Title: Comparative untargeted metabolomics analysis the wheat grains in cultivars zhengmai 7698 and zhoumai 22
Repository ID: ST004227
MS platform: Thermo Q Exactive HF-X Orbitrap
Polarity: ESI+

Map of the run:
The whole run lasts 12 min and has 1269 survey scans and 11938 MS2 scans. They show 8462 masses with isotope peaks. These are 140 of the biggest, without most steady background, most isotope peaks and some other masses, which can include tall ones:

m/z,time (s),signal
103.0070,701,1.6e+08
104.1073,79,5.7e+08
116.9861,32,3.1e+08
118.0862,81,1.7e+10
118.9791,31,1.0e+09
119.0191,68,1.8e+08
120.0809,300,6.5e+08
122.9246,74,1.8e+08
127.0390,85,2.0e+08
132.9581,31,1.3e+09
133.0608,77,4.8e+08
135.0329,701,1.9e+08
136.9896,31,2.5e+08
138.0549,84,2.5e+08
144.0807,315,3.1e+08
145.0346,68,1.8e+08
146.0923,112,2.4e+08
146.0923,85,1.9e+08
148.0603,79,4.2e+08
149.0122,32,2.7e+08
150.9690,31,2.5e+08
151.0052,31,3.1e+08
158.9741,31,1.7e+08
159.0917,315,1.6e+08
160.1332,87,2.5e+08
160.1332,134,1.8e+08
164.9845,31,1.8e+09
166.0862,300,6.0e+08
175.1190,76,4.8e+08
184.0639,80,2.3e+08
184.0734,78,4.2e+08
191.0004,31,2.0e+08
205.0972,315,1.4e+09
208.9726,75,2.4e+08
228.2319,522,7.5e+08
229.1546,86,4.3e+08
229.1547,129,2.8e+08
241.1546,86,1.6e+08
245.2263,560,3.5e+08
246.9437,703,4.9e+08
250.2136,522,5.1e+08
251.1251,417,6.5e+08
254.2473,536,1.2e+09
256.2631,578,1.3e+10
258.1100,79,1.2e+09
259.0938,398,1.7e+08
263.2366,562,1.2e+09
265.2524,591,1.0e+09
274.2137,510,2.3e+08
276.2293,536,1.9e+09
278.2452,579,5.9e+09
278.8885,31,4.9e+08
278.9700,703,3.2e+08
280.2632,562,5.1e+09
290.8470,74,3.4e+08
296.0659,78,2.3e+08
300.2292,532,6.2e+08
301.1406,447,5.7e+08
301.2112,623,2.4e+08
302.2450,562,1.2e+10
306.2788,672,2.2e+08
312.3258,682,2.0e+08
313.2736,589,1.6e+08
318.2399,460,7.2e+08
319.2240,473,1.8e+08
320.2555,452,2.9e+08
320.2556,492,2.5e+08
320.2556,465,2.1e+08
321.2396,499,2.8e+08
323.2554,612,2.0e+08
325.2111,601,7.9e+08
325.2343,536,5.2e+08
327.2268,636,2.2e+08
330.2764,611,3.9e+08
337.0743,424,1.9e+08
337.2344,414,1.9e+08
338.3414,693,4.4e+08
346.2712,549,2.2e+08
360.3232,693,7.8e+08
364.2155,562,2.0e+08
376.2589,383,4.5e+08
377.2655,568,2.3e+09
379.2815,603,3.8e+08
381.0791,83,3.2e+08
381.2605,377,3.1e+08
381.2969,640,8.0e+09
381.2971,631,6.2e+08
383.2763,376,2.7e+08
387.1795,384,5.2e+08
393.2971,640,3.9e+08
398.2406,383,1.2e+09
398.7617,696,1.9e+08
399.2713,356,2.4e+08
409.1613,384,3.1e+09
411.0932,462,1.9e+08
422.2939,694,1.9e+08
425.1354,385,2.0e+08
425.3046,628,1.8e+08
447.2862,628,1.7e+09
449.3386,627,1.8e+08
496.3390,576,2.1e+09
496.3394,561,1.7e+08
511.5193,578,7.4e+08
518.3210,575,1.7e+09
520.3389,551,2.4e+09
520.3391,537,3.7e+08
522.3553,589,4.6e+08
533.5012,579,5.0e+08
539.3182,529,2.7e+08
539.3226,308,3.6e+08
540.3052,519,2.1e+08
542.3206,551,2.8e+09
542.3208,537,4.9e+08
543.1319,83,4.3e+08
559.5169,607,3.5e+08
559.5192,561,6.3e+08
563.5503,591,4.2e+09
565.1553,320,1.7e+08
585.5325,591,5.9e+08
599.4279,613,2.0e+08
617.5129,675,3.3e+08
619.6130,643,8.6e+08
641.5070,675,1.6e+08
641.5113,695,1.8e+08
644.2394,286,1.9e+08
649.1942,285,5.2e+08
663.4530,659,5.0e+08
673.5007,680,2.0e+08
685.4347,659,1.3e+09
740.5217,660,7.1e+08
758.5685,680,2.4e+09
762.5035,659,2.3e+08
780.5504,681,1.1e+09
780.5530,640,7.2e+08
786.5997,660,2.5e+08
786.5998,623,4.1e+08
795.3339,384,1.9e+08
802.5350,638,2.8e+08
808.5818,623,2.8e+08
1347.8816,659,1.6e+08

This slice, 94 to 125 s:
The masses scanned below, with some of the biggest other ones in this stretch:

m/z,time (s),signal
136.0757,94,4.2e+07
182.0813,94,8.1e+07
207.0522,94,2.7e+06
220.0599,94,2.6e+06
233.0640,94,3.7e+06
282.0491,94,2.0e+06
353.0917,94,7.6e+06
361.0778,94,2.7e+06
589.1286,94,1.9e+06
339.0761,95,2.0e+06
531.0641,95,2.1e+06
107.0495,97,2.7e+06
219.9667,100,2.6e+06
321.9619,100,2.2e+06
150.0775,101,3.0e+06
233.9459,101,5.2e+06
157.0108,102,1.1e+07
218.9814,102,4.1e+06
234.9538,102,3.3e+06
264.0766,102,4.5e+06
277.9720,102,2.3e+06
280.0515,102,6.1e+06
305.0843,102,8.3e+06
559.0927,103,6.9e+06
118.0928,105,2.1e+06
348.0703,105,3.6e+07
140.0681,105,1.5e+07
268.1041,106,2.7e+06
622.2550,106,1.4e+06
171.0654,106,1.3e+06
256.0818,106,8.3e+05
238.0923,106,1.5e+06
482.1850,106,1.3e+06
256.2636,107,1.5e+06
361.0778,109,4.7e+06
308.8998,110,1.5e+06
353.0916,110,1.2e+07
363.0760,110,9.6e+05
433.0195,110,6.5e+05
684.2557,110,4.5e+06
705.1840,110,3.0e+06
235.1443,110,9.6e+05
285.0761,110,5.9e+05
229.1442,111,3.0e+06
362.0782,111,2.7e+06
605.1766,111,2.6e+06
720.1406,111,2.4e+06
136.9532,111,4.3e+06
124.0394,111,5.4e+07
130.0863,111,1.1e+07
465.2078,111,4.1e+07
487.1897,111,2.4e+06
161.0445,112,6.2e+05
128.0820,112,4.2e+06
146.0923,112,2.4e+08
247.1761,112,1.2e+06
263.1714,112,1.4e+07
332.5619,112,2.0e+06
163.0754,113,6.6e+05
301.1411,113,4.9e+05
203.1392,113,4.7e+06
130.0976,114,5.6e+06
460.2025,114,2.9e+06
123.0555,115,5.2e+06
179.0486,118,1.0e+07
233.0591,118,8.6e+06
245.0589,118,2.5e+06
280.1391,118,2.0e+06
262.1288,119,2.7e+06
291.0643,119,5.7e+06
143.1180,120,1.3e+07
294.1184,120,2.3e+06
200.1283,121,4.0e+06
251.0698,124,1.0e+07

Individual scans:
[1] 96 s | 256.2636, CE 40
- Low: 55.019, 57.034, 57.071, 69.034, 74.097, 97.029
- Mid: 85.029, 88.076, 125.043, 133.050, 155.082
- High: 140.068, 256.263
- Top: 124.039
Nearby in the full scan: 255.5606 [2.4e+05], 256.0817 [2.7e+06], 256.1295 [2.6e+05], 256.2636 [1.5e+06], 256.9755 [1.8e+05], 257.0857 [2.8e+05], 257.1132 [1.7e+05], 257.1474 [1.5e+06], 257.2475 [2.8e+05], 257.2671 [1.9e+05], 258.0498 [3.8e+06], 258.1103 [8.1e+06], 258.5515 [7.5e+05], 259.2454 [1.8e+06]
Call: Ion formula probably C16H34NO+. This spectrum alone may not be enough to confirm it. Much of the strong signal is not assigned to this ion. The spectrum may be mixed.

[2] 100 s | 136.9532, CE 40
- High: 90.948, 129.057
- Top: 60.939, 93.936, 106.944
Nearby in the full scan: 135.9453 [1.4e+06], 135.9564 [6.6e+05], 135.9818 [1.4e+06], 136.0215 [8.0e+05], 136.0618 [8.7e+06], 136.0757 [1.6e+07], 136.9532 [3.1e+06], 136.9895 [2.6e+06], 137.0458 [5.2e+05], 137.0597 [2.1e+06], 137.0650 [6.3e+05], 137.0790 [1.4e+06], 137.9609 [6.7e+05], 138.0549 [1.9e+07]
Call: Reads as inorganic or metal-containing ion. The spectrum may be mixed.

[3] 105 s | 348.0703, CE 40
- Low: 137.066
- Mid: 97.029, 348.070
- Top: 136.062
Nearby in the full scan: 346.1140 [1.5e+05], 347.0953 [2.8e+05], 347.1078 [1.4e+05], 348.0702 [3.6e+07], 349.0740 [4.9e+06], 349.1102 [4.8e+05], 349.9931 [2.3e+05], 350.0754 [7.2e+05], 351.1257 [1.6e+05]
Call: [M+H]+ of C10H14N5O7P, probably adenosine 5'-monophosphate, Nc1ncnc2c1ncn2C1OC(COP(=O)(O)O)C(O)C1O. Likely class: Purine nucleotides.
Peaks:
97.029 C5H5O2+
348.070 C10H15N5O7P+ precursor
Structure candidates for C10H14N5O7P [M+H]+, most likely first:
adenosine 5'-monophosphate, Nc1ncnc2c1ncn2C1OC(COP(=O)(O)O)C(O)C1O (0.79)
2'-Adenylic acid, Nc1ncnc2c1ncn2C1OC(CO)C(O)C1OP(=O)(O)O (0.05)
3'-AMP, Nc1ncnc2c1ncn2C1OC(CO)C(OP(=O)(O)O)C1O (0.04)
7-(5-O-phosphono-ribofuranosyl)-7H-purin-2-amine, N=c1nc2ncn(C3OC(COP(=O)(O)O)C(O)C3O)c2c[nH]1 (0.03)
other (0.09)

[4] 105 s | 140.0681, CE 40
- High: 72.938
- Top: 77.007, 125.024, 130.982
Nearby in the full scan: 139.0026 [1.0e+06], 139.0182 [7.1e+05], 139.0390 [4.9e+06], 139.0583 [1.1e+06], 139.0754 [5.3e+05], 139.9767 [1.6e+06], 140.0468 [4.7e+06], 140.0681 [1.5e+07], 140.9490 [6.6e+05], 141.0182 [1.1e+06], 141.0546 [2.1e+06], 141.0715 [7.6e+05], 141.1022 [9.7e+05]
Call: Ion formula probably C5H11NNaO2+. Possibly formed in the source. Much of the strong signal is not assigned to this ion.

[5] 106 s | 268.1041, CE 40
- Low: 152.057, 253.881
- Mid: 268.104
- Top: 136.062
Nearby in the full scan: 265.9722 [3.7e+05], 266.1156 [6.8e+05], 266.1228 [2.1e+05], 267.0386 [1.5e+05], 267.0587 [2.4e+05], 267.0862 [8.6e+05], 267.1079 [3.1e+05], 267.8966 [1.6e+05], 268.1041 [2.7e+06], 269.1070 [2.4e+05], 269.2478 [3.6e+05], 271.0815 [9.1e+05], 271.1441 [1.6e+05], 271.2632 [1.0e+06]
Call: [M+H]+ of C10H13N5O4; probably Adenosine, Nc1ncnc2c1ncn2C1OC(CO)C(O)C1O or a near isomer.
Peaks:
136.062 C5H6N5+
268.104 C10H14N5O4+ precursor
Structure candidates for C10H13N5O4 [M+H]+, most likely first:
Adenosine, Nc1ncnc2c1ncn2C1OC(CO)C(O)C1O (0.45)
other (0.55)

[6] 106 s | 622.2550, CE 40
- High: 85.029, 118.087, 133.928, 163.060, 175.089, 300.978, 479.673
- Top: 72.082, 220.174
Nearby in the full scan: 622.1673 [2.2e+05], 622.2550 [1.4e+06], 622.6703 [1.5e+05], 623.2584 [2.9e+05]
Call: Small ions: 118.087 C5H12NO2+, 85.029 C4H5O2+, 72.082 C4H10N+. Ranked ion formulas (unconfirmed): C34H38F2N3O4S+ 0.33.

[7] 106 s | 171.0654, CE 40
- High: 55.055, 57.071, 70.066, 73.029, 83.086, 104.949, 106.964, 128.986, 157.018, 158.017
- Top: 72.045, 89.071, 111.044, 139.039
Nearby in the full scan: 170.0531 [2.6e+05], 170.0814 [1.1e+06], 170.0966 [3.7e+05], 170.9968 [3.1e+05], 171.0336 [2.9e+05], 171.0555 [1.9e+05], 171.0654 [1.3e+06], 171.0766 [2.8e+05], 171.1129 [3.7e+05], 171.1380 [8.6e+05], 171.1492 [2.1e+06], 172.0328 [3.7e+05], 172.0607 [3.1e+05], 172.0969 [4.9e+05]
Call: Mass differences fit CH4O to 139.039, C2H4O2 to 111.044. Small ions: 111.044 C6H7O2+, 89.071 C3H9N2O+, 83.086 C6H11+, 73.029 C3H5O2+, 57.071 C4H9+, 55.055 C4H7+. The spectrum may be mixed.

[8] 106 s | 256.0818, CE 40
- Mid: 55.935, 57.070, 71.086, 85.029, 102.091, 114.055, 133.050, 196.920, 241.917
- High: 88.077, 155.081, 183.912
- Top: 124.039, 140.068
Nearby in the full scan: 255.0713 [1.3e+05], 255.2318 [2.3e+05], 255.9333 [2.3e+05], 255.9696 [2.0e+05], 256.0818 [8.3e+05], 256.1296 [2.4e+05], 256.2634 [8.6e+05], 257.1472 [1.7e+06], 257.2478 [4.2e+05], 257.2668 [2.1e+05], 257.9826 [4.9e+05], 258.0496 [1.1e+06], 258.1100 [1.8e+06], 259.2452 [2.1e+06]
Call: Ion formula probably C11H14NO6+. A better scan would help confirm this. The spectrum may be mixed.
Peaks:
57.070 C4H9+
71.086 C5H11+
85.029 C4H5O2+
88.077 C4H10NO+
114.055 C5H8NO2+
124.039 C6H6NO2+
133.050 C5H9O4+
Structure candidates for C11H13NO6 [M+H]+, most likely first:
ribosylnicotinic acid, O=C([O-])c1ccc[n+](C2OC(CO)C(O)C2O)c1 (0.24)
O=C([O-])c1ccc[n+](C2OCC(O)C(O)C2O)c1 (0.04)
O=C(OC1OC(CO)C(O)C1O)c1cccnc1 (0.03)
other (0.69)

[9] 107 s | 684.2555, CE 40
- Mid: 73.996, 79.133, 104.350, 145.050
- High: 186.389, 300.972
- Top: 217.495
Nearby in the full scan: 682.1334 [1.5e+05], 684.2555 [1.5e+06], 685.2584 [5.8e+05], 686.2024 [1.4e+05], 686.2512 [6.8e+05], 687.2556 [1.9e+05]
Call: Ion formula probably C24H46NO21+. Much of the strong signal is not assigned to this ion.

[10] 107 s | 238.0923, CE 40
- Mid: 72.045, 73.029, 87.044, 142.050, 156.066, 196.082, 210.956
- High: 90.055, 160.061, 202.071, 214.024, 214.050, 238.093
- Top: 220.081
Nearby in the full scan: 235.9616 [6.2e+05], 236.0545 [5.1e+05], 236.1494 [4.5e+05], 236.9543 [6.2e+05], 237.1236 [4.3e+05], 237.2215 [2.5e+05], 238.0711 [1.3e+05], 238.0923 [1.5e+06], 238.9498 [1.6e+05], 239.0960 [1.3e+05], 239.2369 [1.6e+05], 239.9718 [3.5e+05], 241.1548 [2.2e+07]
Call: Ion C8H16NO7+, likely [M+H]+ of C8H15NO7; structure open.
Peaks:
72.045 C3H6NO+
73.029 C3H5O2+
87.044 C4H7O2+
90.055 C3H8NO2+
142.050 C6H8NO3+
156.066 C7H10NO3+
160.061 C6H10NO4+ (C2H6O3 lost)
196.082 C6H14NO6+ (C2H2O lost)
202.071 C8H12NO5+ (2 H2O lost)
220.081 C8H14NO6+ (H2O lost)
238.093 C8H16NO7+ precursor
Structure candidates for C8H15NO7 [M+H]+, most likely first:
2-(2,3,4,5,6-pentahydroxyhexylideneamino)acetic acid, O=C(O)CN=CC(O)C(O)C(O)C(O)CO (0.07)
CC(NC(=O)C(O)C(O)C(O)CO)C(=O)O (in silico) (0.06)
O=CC(NCC(=O)O)C(O)C(O)C(O)CO (0.06)
other (0.81)

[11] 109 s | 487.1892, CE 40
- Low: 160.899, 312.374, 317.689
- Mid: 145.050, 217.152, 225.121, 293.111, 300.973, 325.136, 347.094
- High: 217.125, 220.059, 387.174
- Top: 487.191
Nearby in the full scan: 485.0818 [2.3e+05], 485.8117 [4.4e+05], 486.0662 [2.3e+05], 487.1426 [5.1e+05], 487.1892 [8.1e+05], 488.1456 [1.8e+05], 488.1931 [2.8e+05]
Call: Tentatively COC1=C(NC(CCC(N)=O)COC2OC(CO)C(O)C(O)C2O)CC(O)(CO)CC1=O or a related isomer (C19H32N2O11, [M+Na]+). This ion alone may not settle the call.
Peaks:
145.050 C6H9O4+
220.059 C9H11NNaO4+
225.121 C9H18N2NaO3+
293.111 C12H18N2NaO5+
347.094 C12H20NaO10+
387.174 C15H28N2NaO8+
487.191 C19H32N2NaO11+ precursor

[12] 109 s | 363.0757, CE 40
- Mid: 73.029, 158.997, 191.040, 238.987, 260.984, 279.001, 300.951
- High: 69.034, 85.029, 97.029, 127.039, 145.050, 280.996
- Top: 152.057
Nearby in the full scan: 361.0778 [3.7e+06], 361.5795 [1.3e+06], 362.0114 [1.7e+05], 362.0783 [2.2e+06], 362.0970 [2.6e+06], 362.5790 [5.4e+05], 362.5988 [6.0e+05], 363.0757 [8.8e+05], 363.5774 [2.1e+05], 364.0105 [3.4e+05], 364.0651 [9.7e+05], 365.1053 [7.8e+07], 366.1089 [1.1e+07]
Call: Small ions: 97.029 C5H5O2+, 85.029 C4H5O2+, 73.029 C3H5O2+, 69.034 C4H5O+. Ranked ion formulas (unconfirmed): C15H15N4O5S+ 0.47. The spectrum may be mixed.

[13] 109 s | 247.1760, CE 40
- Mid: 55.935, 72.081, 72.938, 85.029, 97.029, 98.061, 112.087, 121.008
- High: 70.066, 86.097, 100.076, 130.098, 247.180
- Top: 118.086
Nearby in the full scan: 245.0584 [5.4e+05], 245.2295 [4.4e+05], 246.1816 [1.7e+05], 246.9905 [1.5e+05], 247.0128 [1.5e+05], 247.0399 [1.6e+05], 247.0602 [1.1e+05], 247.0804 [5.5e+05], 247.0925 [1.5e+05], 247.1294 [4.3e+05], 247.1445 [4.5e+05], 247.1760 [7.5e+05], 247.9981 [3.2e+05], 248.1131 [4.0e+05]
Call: Small ions: 130.098 C5H12N3O+, 118.086 C5H12NO2+, 112.087 C5H10N3+, 100.076 C5H10NO+, 98.061 C5H8NO+, 86.097 C5H12N+, 72.081 C4H10N+, 70.066 C4H8N+. Commonly read as 86.097 (leucine or isoleucine immonium), 70.066 (proline immonium), though other structures fit. Ranked ion formulas (unconfirmed): C10H23N4O3+ 0.18. The spectrum may be mixed.

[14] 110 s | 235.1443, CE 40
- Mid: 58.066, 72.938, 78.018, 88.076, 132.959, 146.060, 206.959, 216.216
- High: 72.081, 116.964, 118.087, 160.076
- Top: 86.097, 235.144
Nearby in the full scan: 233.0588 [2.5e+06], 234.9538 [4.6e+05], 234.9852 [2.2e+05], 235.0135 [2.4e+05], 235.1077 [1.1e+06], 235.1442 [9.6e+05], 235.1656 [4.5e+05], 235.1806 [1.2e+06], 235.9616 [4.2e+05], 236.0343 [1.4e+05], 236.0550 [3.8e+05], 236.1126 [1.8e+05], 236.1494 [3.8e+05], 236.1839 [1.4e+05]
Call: Small ions: 88.076 C4H10NO+, 86.097 C5H12N+, 72.081 C4H10N+, 58.066 C3H8N+. Commonly read as 86.097 (leucine or isoleucine immonium), though other structures fit. The spectrum may be mixed.

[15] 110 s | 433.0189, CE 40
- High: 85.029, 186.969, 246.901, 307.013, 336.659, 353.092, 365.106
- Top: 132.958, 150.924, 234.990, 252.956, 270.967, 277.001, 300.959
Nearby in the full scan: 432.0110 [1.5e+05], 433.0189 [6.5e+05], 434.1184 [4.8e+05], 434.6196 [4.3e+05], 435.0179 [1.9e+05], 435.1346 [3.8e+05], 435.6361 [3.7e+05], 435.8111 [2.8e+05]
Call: Mass differences fit C6H10O5 to 270.967, C6H12O6 to 252.956. Small ions: 85.029 C4H5O2+.

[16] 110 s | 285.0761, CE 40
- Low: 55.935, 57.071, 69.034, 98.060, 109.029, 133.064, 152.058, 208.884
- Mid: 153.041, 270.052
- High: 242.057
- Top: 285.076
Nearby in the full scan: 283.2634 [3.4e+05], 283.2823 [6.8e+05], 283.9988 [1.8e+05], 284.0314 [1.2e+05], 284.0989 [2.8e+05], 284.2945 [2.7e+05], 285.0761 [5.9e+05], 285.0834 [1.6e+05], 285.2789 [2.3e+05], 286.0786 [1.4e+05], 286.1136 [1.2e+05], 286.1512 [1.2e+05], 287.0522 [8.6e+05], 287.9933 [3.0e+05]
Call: Ion C16H13O5+, likely [M+H]+ of C16H12O5; structure open.
Peaks:
69.034 C4H5O+
109.029 C6H5O2+
133.064 C9H9O+
242.057 C14H10O4+•
270.052 C15H10O5+•
285.076 C16H13O5+ precursor
Structure candidates for C16H12O5 [M+H]+, most likely first:
Genkwanin, COc1cc(O)c2c(=O)cc(-c3ccc(O)cc3)oc2c1 (0.22)
Acacetin, COc1ccc(-c2cc(=O)c3c(O)cc(O)cc3o2)cc1 (0.18)
Physcion, COc1cc(O)c2c(c1)C(=O)c1cc(C)cc(O)c1C2=O (0.07)
other (0.53)

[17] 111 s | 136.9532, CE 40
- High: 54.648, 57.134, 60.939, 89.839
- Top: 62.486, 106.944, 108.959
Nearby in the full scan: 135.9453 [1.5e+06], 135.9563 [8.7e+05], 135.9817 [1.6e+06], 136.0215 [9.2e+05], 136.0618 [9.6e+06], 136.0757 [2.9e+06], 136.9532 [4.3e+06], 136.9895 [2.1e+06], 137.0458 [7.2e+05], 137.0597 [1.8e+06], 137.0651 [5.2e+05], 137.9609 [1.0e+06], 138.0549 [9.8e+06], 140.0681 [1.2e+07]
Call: Reads as inorganic or metal-containing ion. A better scan would help confirm this. The spectrum may be mixed.

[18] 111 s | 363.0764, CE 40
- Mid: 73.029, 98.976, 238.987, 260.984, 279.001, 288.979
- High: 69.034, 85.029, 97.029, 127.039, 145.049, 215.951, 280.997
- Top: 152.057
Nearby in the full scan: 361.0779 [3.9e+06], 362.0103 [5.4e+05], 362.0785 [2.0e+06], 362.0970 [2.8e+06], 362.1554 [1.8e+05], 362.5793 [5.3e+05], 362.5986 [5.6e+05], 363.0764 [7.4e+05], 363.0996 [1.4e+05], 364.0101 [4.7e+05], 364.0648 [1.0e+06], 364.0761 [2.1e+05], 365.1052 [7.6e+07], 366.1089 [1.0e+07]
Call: Small ions: 97.029 C5H5O2+, 85.029 C4H5O2+, 73.029 C3H5O2+, 69.034 C4H5O+. The spectrum may be mixed.

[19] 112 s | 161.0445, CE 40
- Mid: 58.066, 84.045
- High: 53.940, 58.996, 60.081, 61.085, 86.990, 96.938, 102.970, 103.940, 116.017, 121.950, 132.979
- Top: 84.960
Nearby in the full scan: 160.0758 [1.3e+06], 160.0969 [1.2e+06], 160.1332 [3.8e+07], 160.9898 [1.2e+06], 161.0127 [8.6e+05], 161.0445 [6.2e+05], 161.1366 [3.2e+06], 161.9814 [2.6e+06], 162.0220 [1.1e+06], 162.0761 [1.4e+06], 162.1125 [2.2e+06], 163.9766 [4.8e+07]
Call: Ion formula probably C6H9O5+. This spectrum alone may not be enough to confirm it. The spectrum may be mixed.

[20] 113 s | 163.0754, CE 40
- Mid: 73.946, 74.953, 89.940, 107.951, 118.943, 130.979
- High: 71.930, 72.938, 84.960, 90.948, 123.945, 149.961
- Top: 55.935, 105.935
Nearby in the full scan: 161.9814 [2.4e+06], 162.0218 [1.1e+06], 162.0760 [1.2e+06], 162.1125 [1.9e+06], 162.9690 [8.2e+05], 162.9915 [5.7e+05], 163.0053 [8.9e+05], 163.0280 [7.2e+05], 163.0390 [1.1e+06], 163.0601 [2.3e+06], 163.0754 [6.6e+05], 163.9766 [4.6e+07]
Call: Reads as inorganic or metal-containing ion. The spectrum may be mixed.

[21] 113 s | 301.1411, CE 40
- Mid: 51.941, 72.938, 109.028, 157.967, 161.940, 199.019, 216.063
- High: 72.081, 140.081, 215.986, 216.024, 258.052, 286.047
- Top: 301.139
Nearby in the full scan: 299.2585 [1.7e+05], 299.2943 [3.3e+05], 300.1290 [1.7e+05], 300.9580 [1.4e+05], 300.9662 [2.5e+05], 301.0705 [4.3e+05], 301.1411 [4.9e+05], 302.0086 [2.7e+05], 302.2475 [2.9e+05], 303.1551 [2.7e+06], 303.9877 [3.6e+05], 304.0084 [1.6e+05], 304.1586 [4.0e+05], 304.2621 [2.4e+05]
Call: Composition C16H22NaO4+; not identified further. This ion alone may not settle the call. The spectrum may be mixed.

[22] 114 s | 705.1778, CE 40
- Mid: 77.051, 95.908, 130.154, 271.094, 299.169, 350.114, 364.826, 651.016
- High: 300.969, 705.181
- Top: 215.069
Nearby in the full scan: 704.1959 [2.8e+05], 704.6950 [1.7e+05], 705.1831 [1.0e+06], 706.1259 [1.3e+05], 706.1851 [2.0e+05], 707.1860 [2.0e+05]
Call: Ranked ion formulas (unconfirmed): C29H38O18P+ 0.31.

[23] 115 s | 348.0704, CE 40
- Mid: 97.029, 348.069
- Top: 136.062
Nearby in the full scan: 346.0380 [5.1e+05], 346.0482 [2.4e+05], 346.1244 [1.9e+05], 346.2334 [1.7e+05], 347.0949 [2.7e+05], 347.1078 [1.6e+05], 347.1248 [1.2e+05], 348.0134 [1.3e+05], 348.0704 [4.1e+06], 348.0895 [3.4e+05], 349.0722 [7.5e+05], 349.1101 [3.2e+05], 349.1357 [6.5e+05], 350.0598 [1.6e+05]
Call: [M+H]+ of C10H14N5O7P, probably adenosine 5'-monophosphate, Nc1ncnc2c1ncn2C1OC(COP(=O)(O)O)C(O)C1O. Likely class: Purine nucleotides.
Peaks:
97.029 C5H5O2+
348.069 C10H15N5O7P+ precursor
Structure candidates for C10H14N5O7P [M+H]+, most likely first:
adenosine 5'-monophosphate, Nc1ncnc2c1ncn2C1OC(COP(=O)(O)O)C(O)C1O (0.79)
2'-Adenylic acid, Nc1ncnc2c1ncn2C1OC(CO)C(O)C1OP(=O)(O)O (0.05)
3'-AMP, Nc1ncnc2c1ncn2C1OC(CO)C(OP(=O)(O)O)C1O (0.04)
7-(5-O-phosphono-ribofuranosyl)-7H-purin-2-amine, N=c1nc2ncn(C3OC(COP(=O)(O)O)C(O)C3O)c2c[nH]1 (0.03)
other (0.09)

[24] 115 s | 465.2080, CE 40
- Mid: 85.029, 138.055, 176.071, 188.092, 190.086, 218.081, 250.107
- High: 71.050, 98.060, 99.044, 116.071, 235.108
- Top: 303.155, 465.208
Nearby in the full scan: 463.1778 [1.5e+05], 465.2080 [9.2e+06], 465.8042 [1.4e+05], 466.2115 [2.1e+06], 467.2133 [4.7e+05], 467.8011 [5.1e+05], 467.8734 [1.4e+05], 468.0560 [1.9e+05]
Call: Elutes with scan 11, and the two masses fit one molecule, C19H32N2O11, as [M+Na]+ there and [M+H]+ here. Tentatively COC1=C(NC(CCC(N)=O)COC2OC(CO)C(O)C(O)C2O)CC(O)(CO)CC1=O or a related isomer (C19H32N2O11, [M+H]+).
Peaks:
71.050 C4H7O+
85.029 C4H5O2+
98.060 C5H8NO+
99.044 C5H7O2+
116.071 C5H10NO2+
138.055 C7H8NO2+
176.071 C10H10NO2+
188.092 C8H14NO4+
190.086 C11H12NO2+
218.081 C12H12NO3+
235.108 C12H15N2O3+
250.107 C13H16NO4+
303.155 C13H23N2O6+
465.208 C19H33N2O11+ precursor
Structure candidates for C19H32N2O11 [M+H]+, most likely first:
COC1=C(NC(CCC(N)=O)COC2OC(CO)C(O)C(O)C2O)CC(O)(CO)CC1=O (0.26)
COC1=C(NC(CCC(N)=O)COC2C(CO)OC(O)C(O)C2O)CC(O)(CO)CC1=O (0.13)
other (0.61)

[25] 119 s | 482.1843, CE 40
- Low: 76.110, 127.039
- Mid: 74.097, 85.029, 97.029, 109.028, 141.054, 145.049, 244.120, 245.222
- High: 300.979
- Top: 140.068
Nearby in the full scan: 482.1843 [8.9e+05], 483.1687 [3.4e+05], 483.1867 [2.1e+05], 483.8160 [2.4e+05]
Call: Ranked ion formulas (unconfirmed): C17H33NNaO13+ 0.75. Top candidate: [M+Na]+ of C17H33NO13. Under C17H33NNaO13+: assigned product ions: 244.120 C11H18NO5+, 145.049 C6H9O4+, 141.054 C7H9O3+, 140.068 C5H11NNaO2+, 109.028 C6H5O2+, 97.029 C5H5O2+, 85.029 C4H5O2+, 74.097 C4H12N+.

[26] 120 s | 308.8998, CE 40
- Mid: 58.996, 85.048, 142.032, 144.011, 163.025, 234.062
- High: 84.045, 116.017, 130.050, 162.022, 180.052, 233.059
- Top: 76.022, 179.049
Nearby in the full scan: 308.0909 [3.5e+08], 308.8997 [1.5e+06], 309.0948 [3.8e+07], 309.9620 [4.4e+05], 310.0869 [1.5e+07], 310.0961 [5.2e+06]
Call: Small ions: 84.045 C4H6NO+. Commonly read as 84.045 (glutamate or glutamine fragment), though other structures fit. The spectrum may be mixed.

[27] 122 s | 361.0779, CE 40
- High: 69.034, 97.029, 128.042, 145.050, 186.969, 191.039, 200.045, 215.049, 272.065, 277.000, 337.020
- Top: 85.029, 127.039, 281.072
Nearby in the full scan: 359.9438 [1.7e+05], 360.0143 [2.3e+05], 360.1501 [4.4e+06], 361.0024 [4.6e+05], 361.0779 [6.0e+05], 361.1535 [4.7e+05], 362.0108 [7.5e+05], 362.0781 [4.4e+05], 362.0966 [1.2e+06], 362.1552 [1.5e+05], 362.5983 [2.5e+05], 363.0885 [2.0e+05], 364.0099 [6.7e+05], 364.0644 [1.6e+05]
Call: Small ions: 97.029 C5H5O2+, 85.029 C4H5O2+, 69.034 C4H5O+. The spectrum may be mixed.

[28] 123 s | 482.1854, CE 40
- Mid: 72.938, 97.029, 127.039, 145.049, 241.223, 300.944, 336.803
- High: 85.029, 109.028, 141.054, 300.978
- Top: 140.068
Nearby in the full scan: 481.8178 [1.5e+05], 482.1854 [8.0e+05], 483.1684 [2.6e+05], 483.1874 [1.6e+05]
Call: Ion formula probably C19H32NO13+. This ion alone may not settle the call. Much of the strong signal is not assigned to this ion.

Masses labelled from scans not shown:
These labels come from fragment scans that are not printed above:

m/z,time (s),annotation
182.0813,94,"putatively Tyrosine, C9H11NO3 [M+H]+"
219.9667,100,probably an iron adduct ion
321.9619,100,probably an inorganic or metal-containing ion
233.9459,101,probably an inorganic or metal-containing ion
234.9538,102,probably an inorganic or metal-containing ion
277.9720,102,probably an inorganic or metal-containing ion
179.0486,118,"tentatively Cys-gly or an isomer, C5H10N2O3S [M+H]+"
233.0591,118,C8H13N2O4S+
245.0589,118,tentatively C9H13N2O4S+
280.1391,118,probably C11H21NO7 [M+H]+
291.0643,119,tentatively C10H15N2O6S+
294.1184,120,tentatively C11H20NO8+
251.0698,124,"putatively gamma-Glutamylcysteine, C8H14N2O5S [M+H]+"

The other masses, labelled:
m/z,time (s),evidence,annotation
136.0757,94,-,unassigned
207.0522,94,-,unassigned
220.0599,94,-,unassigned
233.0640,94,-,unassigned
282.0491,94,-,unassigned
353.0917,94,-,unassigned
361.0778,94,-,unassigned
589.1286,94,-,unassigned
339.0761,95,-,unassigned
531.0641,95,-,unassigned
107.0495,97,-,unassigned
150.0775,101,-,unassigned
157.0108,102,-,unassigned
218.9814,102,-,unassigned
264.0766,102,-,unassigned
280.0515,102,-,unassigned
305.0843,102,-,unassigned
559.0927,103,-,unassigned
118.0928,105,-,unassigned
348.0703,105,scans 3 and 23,"likely adenosine 5'-monophosphate, C10H14N5O7P [M+H]+"
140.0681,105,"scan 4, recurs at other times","tentatively C5H11NNaO2+ (the spectrum may be mixed) (perhaps background, or a peak's tail)"
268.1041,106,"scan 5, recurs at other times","likely Adenosine or an isomer, C10H13N5O4 [M+H]+ (perhaps background, or a peak's tail)"
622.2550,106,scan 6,unassigned
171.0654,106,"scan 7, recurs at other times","unassigned (perhaps background, or a peak's tail)"
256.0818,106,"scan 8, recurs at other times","tentatively C11H14NO6+ (the spectrum may be mixed) (perhaps background, or a peak's tail)"
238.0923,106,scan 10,probably C8H15NO7 [M+H]+
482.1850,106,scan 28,tentatively C19H32NO13+ (the spectrum may be mixed)
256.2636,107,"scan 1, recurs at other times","tentatively C16H34NO+ (the spectrum may be mixed) (perhaps background, or a peak's tail)"
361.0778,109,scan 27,unassigned
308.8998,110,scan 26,unassigned
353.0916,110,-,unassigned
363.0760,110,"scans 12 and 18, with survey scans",probably an isotope peak of 362.0782
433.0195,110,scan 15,unassigned
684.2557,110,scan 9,tentatively C24H46NO21+ (the spectrum may be mixed)
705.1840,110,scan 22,unassigned
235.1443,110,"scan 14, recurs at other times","unassigned (perhaps background, or a peak's tail)"
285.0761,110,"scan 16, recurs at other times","probably C16H12O5 [M+H]+ (perhaps background, or a peak's tail)"
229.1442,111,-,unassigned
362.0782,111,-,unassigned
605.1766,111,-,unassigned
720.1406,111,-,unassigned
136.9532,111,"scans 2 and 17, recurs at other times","probably an inorganic or metal-containing ion (perhaps background, or a peak's tail)"
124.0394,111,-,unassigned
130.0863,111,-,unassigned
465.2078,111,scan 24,"tentatively COC1=C(NC(CCC(N)=O)COC2OC(CO)C(O)C(O)C2O)CC(O)(CO)CC1=O or an isomer, C19H32N2O11 [M+H]+"
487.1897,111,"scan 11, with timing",probably [M+Na]+ of the molecule that gives 465.2078 (C19H32N2O11)
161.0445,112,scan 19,tentatively C6H9O5+ (the spectrum may be mixed)
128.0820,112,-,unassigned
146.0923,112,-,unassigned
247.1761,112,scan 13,unassigned
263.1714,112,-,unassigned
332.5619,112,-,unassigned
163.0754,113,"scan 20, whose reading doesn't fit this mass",unassigned
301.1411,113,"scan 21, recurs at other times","probably C16H22NaO4+ (the spectrum may be mixed) (perhaps background, or a peak's tail)"
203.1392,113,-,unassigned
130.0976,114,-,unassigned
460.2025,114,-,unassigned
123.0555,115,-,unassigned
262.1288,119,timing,probably [M+H-H2O]+ of the molecule that gives 280.1391 (C11H21NO7)
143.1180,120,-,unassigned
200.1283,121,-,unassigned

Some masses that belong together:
- At 111 s, 2 masses probably come from one molecule, tentatively COC1=C(NC(CCC(N)=O)COC2OC(CO)C(O)C(O)C2O)CC(O)(CO)CC1=O or an isomer (C19H32N2O11): 465.2078 [M+H]+ and 487.1897 [M+Na]+.
- At 118 s, 2 masses probably come from one molecule, C11H21NO7: 280.1391 [M+H]+ and 262.1288 [M+H-H2O]+.